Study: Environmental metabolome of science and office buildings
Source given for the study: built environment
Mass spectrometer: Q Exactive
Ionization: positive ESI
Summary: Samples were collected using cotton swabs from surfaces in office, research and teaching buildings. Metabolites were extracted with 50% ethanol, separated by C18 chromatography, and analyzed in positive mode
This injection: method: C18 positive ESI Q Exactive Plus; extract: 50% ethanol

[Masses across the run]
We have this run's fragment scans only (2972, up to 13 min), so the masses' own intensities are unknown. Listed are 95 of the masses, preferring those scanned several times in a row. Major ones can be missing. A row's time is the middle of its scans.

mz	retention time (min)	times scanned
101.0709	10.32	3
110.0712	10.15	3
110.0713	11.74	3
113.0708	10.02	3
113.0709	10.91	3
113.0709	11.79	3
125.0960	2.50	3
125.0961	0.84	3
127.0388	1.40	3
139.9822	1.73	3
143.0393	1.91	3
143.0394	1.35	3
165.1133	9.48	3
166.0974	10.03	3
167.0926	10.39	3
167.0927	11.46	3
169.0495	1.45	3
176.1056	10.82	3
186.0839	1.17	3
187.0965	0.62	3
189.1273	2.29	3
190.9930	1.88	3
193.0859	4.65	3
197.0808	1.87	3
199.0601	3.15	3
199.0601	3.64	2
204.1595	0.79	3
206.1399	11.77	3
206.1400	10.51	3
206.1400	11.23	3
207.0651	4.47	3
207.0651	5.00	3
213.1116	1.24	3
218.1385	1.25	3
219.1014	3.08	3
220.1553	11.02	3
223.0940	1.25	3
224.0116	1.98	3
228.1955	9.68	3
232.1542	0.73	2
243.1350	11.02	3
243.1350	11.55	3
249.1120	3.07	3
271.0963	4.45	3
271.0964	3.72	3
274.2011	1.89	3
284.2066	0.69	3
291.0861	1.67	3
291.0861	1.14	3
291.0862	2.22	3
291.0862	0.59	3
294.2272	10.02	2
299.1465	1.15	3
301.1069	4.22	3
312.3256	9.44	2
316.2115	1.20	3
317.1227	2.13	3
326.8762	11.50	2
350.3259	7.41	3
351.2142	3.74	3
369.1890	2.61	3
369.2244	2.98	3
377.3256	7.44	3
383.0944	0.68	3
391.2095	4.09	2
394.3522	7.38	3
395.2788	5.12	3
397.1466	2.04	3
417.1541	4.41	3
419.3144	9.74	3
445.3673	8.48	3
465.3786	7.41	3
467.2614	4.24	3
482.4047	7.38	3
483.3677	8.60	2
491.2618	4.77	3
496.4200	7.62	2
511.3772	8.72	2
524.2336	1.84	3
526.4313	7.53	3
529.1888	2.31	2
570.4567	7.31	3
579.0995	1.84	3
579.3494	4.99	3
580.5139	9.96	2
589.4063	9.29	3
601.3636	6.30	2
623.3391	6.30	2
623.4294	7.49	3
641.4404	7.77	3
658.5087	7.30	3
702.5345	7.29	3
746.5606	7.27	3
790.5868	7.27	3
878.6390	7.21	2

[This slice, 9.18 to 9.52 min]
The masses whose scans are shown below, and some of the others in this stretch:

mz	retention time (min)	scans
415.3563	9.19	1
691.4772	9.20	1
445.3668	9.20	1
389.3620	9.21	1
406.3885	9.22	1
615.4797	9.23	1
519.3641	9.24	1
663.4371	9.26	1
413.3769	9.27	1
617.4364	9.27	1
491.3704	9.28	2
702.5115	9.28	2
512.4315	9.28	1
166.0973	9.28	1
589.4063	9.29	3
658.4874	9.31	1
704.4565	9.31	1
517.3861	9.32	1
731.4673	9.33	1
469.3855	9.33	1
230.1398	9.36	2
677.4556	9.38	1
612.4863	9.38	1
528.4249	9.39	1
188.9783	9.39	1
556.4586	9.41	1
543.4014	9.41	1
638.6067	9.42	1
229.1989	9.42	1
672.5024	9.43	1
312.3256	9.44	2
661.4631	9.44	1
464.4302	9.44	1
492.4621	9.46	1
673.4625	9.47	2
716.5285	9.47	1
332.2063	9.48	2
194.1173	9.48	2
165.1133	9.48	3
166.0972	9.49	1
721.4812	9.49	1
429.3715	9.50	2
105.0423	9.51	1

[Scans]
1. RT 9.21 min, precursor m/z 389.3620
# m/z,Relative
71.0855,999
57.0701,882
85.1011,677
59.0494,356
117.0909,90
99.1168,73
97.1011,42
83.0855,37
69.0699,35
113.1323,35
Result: C23H49O4+; most likely C23H48O4 as [M+H]+. No structure assigned. (p = 0.99).
Possible structures for C23H48O4 [M+H]+ (probability):
- 0.18 CCCCCCCCCCCCCCOCC(C)OCC(C)OCC(C)O
- 0.06 2-[2-(2-tetradecoxypropoxy)propoxy]propan-1-ol, CCCCCCCCCCCCCCOC(C)COC(C)COC(C)CO
- 0.76 something else
Peaks:
- 57.0701: C4H9+
- 59.0494: C3H7O+
- 71.0855: C5H11+
- 85.1011: C6H13+
- 97.1011: C7H13+
- 99.1168: C7H15+
- 117.0909: C6H13O2+

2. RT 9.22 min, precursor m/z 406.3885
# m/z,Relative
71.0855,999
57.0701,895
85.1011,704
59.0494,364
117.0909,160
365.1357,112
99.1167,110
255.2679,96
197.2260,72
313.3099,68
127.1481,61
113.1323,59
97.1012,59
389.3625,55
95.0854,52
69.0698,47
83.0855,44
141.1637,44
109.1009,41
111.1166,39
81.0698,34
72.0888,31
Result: Elutes with scan 1, and the two masses fit one molecule, C23H48O4, as [M+H]+ there and [M+NH4]+ here. The ion is then C23H52NO4+.
Possible structures for C23H48O4 [M+NH4]+ (probability):
- 0.48 CCCCCCCCCCCCCCOCC(C)OCC(C)OCC(C)O
- 0.04 2-[2-(2-tetradecoxypropoxy)propoxy]propan-1-ol, CCCCCCCCCCCCCCOC(C)COC(C)COC(C)CO
- 0.48 something else
Peaks:
- 57.0701: C4H9+
- 59.0494: C3H7O+
- 69.0698: C5H9+
- 71.0855: C5H11+
- 83.0855: C6H11+
- 85.1011: C6H13+
- 95.0854: C7H11+
- 97.1012: C7H13+
- 99.1167: C7H15+
- 109.1009: C8H13+
- 113.1323: C8H17+
- 117.0909: C6H13O2+
- 127.1481: C9H19+
- 141.1637: C10H21+
- 197.2260: C14H29+
- 313.3099: C20H41O2+
- 389.3625: C23H49O4+

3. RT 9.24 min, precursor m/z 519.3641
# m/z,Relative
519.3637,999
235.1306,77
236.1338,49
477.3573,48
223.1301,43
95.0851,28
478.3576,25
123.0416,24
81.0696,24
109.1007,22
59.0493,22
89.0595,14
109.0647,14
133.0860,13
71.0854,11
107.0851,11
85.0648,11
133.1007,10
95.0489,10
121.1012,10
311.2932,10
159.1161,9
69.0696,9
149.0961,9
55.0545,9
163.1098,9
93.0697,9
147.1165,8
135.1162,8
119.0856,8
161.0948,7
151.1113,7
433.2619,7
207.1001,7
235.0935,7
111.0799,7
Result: Small ions: 151.1113 C10H15O+, 149.0961 C10H13O+, 147.1165 C11H15+, 135.1162 C10H15+, 133.1007 C10H13+, 133.0860 C6H13O3+, 119.0856 C9H11+, 111.0799 C7H11O+, 109.1007 C8H13+, 109.0647 C7H9O+, 107.0851 C8H11+, 95.0851 C7H11+, 95.0489 C6H7O+, 93.0697 C7H9+, 89.0595 C4H9O2+, 85.0648 C5H9O+, 81.0696 C6H9+, 71.0854 C5H11+, 69.0696 C5H9+, 59.0493 C3H7O+, 55.0545 C4H7+. Commonly read as 133.0860 (polyethylene glycol unit), 89.0595 (polyethylene glycol unit), though other structures fit. No confident formula. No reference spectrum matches.

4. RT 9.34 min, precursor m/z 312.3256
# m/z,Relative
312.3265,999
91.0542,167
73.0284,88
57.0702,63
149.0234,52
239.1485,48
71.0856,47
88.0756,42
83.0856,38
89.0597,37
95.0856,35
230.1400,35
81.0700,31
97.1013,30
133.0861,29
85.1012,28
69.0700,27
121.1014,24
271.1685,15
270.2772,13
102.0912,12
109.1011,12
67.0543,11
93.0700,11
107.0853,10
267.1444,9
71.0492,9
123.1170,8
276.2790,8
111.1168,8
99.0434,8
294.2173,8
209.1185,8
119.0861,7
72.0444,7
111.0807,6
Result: Ion formula C20H42NO+; adduct and structure open. May be an in-source fragment.

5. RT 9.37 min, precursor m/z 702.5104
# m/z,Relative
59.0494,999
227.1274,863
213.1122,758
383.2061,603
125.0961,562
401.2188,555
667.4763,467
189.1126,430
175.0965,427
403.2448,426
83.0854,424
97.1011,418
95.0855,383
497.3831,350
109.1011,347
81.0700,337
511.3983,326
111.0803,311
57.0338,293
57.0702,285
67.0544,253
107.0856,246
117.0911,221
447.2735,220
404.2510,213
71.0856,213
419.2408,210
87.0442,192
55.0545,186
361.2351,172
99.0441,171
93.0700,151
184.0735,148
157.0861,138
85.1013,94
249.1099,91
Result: Small ions: 157.0861 C8H13O3+, 117.0911 C6H13O2+, 111.0803 C7H11O+, 109.1011 C8H13+, 107.0856 C8H11+, 99.0441 C5H7O2+, 97.1011 C7H13+, 95.0855 C7H11+, 93.0700 C7H9+, 87.0442 C4H7O2+, 85.1013 C6H13+, 83.0854 C6H11+, 81.0700 C6H9+, 71.0856 C5H11+, 67.0544 C5H7+, 59.0494 C3H7O+, 57.0702 C4H9+, 57.0338 C3H5O+, 55.0545 C4H7+. No confident formula. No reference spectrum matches.

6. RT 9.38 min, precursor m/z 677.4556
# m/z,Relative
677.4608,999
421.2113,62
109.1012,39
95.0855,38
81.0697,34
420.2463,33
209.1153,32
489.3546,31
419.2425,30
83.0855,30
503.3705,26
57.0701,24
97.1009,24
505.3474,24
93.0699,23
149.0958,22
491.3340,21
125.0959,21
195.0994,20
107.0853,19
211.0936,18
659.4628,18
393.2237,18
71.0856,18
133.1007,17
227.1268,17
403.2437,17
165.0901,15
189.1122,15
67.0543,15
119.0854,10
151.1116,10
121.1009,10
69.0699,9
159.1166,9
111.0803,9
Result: Small ions: 159.1166 C12H15+, 151.1116 C10H15O+, 149.0958 C10H13O+, 133.1007 C10H13+, 119.0854 C9H11+, 111.0803 C7H11O+, 109.1012 C8H13+, 107.0853 C8H11+, 97.1009 C7H13+, 95.0855 C7H11+, 93.0699 C7H9+, 83.0855 C6H11+, 81.0697 C6H9+, 71.0856 C5H11+, 69.0699 C5H9+, 67.0543 C5H7+, 57.0701 C4H9+. No confident formula. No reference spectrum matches.

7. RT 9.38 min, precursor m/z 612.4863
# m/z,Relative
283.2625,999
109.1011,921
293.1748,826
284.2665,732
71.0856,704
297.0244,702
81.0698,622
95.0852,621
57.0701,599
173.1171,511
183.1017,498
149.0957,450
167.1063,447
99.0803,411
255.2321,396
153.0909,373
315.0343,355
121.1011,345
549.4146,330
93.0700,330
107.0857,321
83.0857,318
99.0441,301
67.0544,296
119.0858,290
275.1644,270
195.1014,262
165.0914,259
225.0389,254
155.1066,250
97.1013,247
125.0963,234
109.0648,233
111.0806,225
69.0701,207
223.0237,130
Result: Small ions: 173.1171 C9H17O3+, 165.0914 C10H13O2+, 155.1066 C9H15O2+, 153.0909 C9H13O2+, 149.0957 C10H13O+, 119.0858 C9H11+, 111.0806 C7H11O+, 109.1011 C8H13+, 109.0648 C7H9O+, 107.0857 C8H11+, 99.0803 C6H11O+, 99.0441 C5H7O2+, 97.1013 C7H13+, 95.0852 C7H11+, 93.0700 C7H9+, 83.0857 C6H11+, 81.0698 C6H9+, 71.0856 C5H11+, 69.0701 C5H9+, 67.0544 C5H7+, 57.0701 C4H9+. No confident formula. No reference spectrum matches.

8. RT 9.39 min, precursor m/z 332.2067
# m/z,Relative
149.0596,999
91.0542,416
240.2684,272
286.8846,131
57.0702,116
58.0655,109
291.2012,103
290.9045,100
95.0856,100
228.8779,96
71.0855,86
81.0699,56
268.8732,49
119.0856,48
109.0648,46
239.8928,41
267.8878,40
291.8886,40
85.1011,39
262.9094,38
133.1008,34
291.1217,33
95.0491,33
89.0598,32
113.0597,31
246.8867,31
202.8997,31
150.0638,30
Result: Ion formula probably C16H30NO6+. The call may need more than this one scan. (p = 0.65).
Peaks:
- 57.0702: C4H9+
- 58.0655: C3H8N+
- 71.0855: C5H11+
- 81.0699: C6H9+
- 91.0542: C7H7+
- 95.0856: C7H11+
- 109.0648: C7H9O+
- 119.0856: C9H11+
- 149.0596: C9H9O2+

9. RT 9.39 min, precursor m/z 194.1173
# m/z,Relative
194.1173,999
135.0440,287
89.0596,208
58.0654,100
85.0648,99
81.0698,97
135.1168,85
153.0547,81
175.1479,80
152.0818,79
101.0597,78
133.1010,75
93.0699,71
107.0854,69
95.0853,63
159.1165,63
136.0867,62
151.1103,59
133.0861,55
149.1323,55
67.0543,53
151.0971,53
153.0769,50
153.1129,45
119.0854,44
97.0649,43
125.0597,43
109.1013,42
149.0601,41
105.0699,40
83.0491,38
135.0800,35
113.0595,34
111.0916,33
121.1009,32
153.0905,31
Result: C11H16NO2+; most likely C11H15NO2 as [M+H]+. No structure assigned. (p = 0.81).
Possible structures for C11H15NO2 [M+H]+ (probability):
- 0.08 1-isocyanato-3-methyl-2-oxatricyclo[3.3.1.13,7]decane, CC12CC3CC(C1)CC(N=C=O)(C3)O2
- 0.05 2-oxa-4-azatetracyclo[6.3.1.16,10.01,5]tridecan-3-one, O=C1NC2C3CC4CC(C3)CC2(C4)O1
- 0.87 something else
Peaks:
- 58.0654: C3H8N+
- 67.0543: C5H7+
- 81.0698: C6H9+
- 83.0491: C5H7O+
- 85.0648: C5H9O+
- 93.0699: C7H9+
- 95.0853: C7H11+
- 97.0649: C6H9O+
- 101.0597: C5H9O2+
- 105.0699: C8H9+
- 107.0854: C8H11+
- 109.1013: C8H13+
- 113.0595: C6H9O2+
- 119.0854: C9H11+
- 125.0597: C7H9O2+
- 133.1010: C10H13+
- 135.0440: C8H7O2+
- 135.0800: C9H11O+
- 135.1168: C10H15+
- 149.0601: C9H9O2+
- 153.0905: C9H13O2+
- 194.1173: precursor

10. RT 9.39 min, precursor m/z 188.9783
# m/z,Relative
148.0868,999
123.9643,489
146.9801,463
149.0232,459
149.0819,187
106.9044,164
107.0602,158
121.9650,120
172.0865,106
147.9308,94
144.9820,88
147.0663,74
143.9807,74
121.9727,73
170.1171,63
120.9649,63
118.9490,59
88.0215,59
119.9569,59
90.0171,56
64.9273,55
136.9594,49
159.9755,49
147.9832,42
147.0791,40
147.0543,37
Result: No confident formula. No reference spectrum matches.

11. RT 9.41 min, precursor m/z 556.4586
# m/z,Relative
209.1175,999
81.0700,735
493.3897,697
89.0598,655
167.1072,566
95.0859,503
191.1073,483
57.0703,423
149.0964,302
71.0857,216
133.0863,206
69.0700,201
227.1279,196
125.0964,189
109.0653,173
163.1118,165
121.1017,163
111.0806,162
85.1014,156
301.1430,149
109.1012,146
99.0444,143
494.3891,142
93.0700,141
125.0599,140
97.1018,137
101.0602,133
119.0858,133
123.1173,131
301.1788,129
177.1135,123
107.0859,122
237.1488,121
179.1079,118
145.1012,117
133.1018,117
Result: C32H62NO6+; most likely C32H58O6 as [M+NH4]+. No structure assigned. (p = 0.89).
Peaks:
- 57.0703: C4H9+
- 69.0700: C5H9+
- 71.0857: C5H11+
- 81.0700: C6H9+
- 85.1014: C6H13+
- 93.0700: C7H9+
- 95.0859: C7H11+
- 97.1018: C7H13+
- 99.0444: C5H7O2+
- 101.0602: C5H9O2+
- 107.0859: C8H11+
- 109.0653: C7H9O+
- 109.1012: C8H13+
- 111.0806: C7H11O+
- 119.0858: C9H11+
- 123.1173: C9H15+
- 125.0599: C7H9O2+
- 133.1018: C10H13+
- 145.1012: C11H13+
- 149.0964: C10H13O+
- 163.1118: C11H15O+
- 167.1072: C10H15O2+
- 191.1073: C12H15O2+
- 209.1175: C12H17O3+
- 227.1279: C12H19O4+
- 237.1488: C14H21O3+
- 301.1788: C19H25O3+
- 493.3897: C30H53O5+

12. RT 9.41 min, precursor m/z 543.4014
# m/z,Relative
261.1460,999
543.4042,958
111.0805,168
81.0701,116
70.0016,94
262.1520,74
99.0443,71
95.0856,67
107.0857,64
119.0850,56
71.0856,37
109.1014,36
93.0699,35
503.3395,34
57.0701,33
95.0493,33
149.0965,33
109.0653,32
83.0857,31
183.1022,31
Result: Small ions: 119.0850 C9H11+, 111.0805 C7H11O+, 107.0857 C8H11+, 99.0443 C5H7O2+, 95.0856 C7H11+, 81.0701 C6H9+. Tentative formulas, best first: C32H56NaO5+, score 0.08. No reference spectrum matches.

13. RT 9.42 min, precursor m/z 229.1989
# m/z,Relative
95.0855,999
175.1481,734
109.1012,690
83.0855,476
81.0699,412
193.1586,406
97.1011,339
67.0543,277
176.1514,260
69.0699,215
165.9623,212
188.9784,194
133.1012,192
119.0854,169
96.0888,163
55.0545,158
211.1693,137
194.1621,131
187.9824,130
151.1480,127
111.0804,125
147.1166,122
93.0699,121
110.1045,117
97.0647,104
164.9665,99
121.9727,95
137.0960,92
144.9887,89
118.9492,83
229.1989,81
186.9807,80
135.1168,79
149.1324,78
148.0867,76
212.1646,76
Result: Ion formula C13H26NO2+; adduct and structure open. What was isolated is the M+1 isotope of that ion. (p = 0.98)

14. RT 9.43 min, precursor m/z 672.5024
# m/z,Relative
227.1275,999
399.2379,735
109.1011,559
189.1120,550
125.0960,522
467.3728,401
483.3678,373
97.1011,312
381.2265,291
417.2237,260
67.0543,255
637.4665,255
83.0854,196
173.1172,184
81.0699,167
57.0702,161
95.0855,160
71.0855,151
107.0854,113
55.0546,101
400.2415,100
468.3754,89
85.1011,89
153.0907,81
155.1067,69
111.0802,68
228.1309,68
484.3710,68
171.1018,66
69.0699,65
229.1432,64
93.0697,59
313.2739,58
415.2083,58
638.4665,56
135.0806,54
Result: Ion formula probably C37H70NO9+.
Peaks:
- 55.0546: C4H7+
- 57.0702: C4H9+
- 67.0543: C5H7+
- 69.0699: C5H9+
- 71.0855: C5H11+
- 81.0699: C6H9+
- 83.0854: C6H11+
- 85.1011: C6H13+
- 93.0697: C7H9+
- 95.0855: C7H11+
- 97.1011: C7H13+
- 107.0854: C8H11+
- 109.1011: C8H13+
- 111.0802: C7H11O+
- 135.0806: C9H11O+
- 153.0907: C9H13O2+
- 155.1067: C9H15O2+
- 171.1018: C9H15O3+
- 173.1172: C9H17O3+
- 189.1120: C9H17O4+
- 227.1275: C12H19O4+
- 229.1432: C12H21O4+
- 313.2739: C19H37O3+
- 399.2379: C21H35O7+
- 467.3728: C28H51O5+
- 483.3678: C28H51O6+
- 637.4665: C37H65O8+

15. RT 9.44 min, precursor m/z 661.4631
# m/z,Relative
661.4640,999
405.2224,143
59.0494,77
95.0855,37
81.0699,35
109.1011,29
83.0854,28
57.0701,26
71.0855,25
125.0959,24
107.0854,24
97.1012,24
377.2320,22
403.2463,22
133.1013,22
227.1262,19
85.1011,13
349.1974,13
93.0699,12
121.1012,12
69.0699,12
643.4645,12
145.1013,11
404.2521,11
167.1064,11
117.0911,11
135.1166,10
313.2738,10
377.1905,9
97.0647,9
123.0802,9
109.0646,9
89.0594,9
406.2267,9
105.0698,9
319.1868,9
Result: Ion formula probably C37H66NaO8+. (p = 0.59).
Peaks:
- 57.0701: C4H9+
- 59.0494: C3H7O+
- 69.0699: C5H9+
- 71.0855: C5H11+
- 81.0699: C6H9+
- 83.0854: C6H11+
- 85.1011: C6H13+
- 93.0699: C7H9+
- 95.0855: C7H11+
- 97.0647: C6H9O+
- 97.1012: C7H13+
- 105.0698: C8H9+
- 107.0854: C8H11+
- 109.0646: C7H9O+
- 109.1011: C8H13+
- 117.0911: C6H13O2+
- 123.0802: C8H11O+
- 133.1013: C10H13+
- 135.1166: C10H15+
- 145.1013: C11H13+
- 167.1064: C10H15O2+
- 313.2738: C19H37O3+
- 319.1868: C17H28NaO4+
- 349.1974: C18H30NaO5+
- 377.2320: C22H33O5+
- 403.2463: C22H36NaO5+
- 661.4640: precursor

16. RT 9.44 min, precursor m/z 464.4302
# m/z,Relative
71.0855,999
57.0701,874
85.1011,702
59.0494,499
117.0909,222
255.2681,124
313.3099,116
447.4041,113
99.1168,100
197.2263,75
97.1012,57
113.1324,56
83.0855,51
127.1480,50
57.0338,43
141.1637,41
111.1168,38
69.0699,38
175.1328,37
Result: Tentatively 2-[2-[2-(2-octadecoxyethoxy)ethoxy]ethoxy]ethanol, CCCCCCCCCCCCCCCCCCOCCOCCOCCOCCO or a related isomer (C26H54O5, [M+NH4]+). (p = 0.52). Likely class: Organooxygen compounds.
Possible structures for C26H54O5 [M+NH4]+ (probability):
- 0.42 2-[2-[2-(2-octadecoxyethoxy)ethoxy]ethoxy]ethanol, CCCCCCCCCCCCCCCCCCOCCOCCOCCOCCO
- 0.58 something else
Peaks:
- 57.0338: C3H5O+
- 57.0701: C4H9+
- 59.0494: C3H7O+
- 71.0855: C5H11+
- 83.0855: C6H11+
- 85.1011: C6H13+
- 97.1012: C7H13+
- 99.1168: C7H15+
- 113.1324: C8H17+
- 117.0909: C6H13O2+
- 127.1480: C9H19+
- 141.1637: C10H21+
- 197.2263: C14H29+
- 255.2681: C17H35O+
- 447.4041: C26H55O5+

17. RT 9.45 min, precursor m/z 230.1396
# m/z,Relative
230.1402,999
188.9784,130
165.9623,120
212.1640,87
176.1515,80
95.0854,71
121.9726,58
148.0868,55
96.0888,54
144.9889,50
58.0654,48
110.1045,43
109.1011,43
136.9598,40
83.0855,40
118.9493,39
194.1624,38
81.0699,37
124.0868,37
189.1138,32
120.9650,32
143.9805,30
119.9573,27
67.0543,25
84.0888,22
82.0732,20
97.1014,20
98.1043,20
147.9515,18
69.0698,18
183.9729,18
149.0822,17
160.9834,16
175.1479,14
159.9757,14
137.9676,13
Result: Ion formula C12H16N5+; adduct and structure open. This scan alone may not settle the call.

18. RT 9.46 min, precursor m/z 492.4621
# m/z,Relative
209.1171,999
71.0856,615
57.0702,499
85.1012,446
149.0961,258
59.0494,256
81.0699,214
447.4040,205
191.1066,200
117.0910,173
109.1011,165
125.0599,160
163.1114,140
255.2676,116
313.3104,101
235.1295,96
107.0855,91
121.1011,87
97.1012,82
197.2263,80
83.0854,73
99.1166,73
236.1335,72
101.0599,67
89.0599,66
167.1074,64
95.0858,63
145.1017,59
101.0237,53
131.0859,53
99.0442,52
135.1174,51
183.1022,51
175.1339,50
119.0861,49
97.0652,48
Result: C28H62NO5+; most likely C28H58O5 as [M+NH4]+. No structure assigned. This scan alone may not settle the call. (p = 0.71).
Possible structures for C28H58O5 [M+NH4]+ (probability):
- 0.29 2-[2-[2-(2-icosoxyethoxy)ethoxy]ethoxy]ethanol, CCCCCCCCCCCCCCCCCCCCOCCOCCOCCOCCO
- 0.71 something else
Peaks:
- 57.0702: C4H9+
- 59.0494: C3H7O+
- 71.0856: C5H11+
- 81.0699: C6H9+
- 83.0854: C6H11+
- 85.1012: C6H13+
- 95.0858: C7H11+
- 97.0652: C6H9O+
- 97.1012: C7H13+
- 99.0442: C5H7O2+
- 99.1166: C7H15+
- 101.0237: C4H5O3+
- 101.0599: C5H9O2+
- 107.0855: C8H11+
- 109.1011: C8H13+
- 117.0910: C6H13O2+
- 119.0861: C9H11+
- 125.0599: C7H9O2+
- 131.0859: C10H11+
- 135.1174: C10H15+
- 145.1017: C11H13+
- 149.0961: C10H13O+
- 163.1114: C11H15O+
- 167.1074: C10H15O2+
- 197.2263: C14H29+
- 255.2676: C17H35O+
- 447.4040: C26H55O5+

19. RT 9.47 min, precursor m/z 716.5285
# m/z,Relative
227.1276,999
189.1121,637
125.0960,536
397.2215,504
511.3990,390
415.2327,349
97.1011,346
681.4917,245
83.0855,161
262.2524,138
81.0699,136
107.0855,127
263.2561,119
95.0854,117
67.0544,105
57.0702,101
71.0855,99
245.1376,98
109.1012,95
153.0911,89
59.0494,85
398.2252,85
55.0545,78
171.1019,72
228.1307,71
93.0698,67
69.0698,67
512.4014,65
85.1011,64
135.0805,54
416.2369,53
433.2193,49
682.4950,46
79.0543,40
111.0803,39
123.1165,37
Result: Ion formula probably C39H74NO10+.
Peaks:
- 55.0545: C4H7+
- 57.0702: C4H9+
- 59.0494: C3H7O+
- 67.0544: C5H7+
- 69.0698: C5H9+
- 71.0855: C5H11+
- 81.0699: C6H9+
- 83.0855: C6H11+
- 85.1011: C6H13+
- 93.0698: C7H9+
- 95.0854: C7H11+
- 97.1011: C7H13+
- 107.0855: C8H11+
- 109.1012: C8H13+
- 135.0805: C9H11O+
- 153.0911: C9H13O2+
- 171.1019: C9H15O3+
- 189.1121: C9H17O4+
- 227.1276: C12H19O4+
- 245.1376: C12H21O5+
- 262.2524: C18H32N+
- 415.2327: C21H35O8+
- 511.3990: C30H55O6+
- 681.4917: C39H69O9+

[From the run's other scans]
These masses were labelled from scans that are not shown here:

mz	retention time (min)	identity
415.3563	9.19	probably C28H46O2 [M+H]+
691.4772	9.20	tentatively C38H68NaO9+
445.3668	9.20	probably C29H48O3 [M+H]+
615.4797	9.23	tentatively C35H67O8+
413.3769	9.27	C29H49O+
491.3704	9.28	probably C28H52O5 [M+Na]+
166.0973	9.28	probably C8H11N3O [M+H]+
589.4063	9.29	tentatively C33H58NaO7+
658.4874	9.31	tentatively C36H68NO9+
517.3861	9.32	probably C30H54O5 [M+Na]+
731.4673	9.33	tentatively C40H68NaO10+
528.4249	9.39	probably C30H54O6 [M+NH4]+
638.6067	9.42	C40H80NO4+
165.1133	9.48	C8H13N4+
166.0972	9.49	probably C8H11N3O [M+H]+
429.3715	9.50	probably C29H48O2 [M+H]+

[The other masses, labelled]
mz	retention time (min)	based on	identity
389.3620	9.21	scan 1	probably C23H48O4 [M+H]+
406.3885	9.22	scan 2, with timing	probably [M+NH4]+ of the molecule that gives 389.3620 (C23H48O4)
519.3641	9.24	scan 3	unknown
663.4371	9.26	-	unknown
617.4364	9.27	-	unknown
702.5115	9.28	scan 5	unknown
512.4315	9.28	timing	probably [M+NH4]+ of the molecule that gives 517.3861 (C30H54O5)
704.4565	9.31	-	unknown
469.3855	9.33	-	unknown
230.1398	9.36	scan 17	probably C12H16N5+
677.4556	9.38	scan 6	unknown
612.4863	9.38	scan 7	unknown
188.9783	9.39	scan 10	unknown
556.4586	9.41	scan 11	probably C32H58O6 [M+NH4]+
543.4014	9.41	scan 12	unknown
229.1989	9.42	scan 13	perhaps an isotope peak of C13H26NO2+
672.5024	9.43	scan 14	tentatively C37H70NO9+
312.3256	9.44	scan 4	probably C20H42NO+
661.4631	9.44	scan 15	tentatively C37H66NaO8+
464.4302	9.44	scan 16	tentatively 2-[2-[2-(2-octadecoxyethoxy)ethoxy]ethoxy]ethanol or an isomer, C26H54O5 [M+NH4]+, usually a lab contaminant
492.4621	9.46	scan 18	probably C28H58O5 [M+NH4]+
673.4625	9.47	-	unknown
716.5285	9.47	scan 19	tentatively C39H74NO10+
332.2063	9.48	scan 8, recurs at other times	tentatively C16H30NO6+ (perhaps background, or a peak's tail)
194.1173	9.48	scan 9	probably C11H15NO2 [M+H]+
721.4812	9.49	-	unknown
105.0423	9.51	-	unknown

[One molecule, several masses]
- At 9.21 min, 2 masses probably come from one molecule, C23H48O4: 389.3620 [M+H]+ and 406.3885 [M+NH4]+.
- At 9.32 min, 2 masses probably come from one molecule, C30H54O5: 517.3861 [M+Na]+ and 512.4315 [M+NH4]+.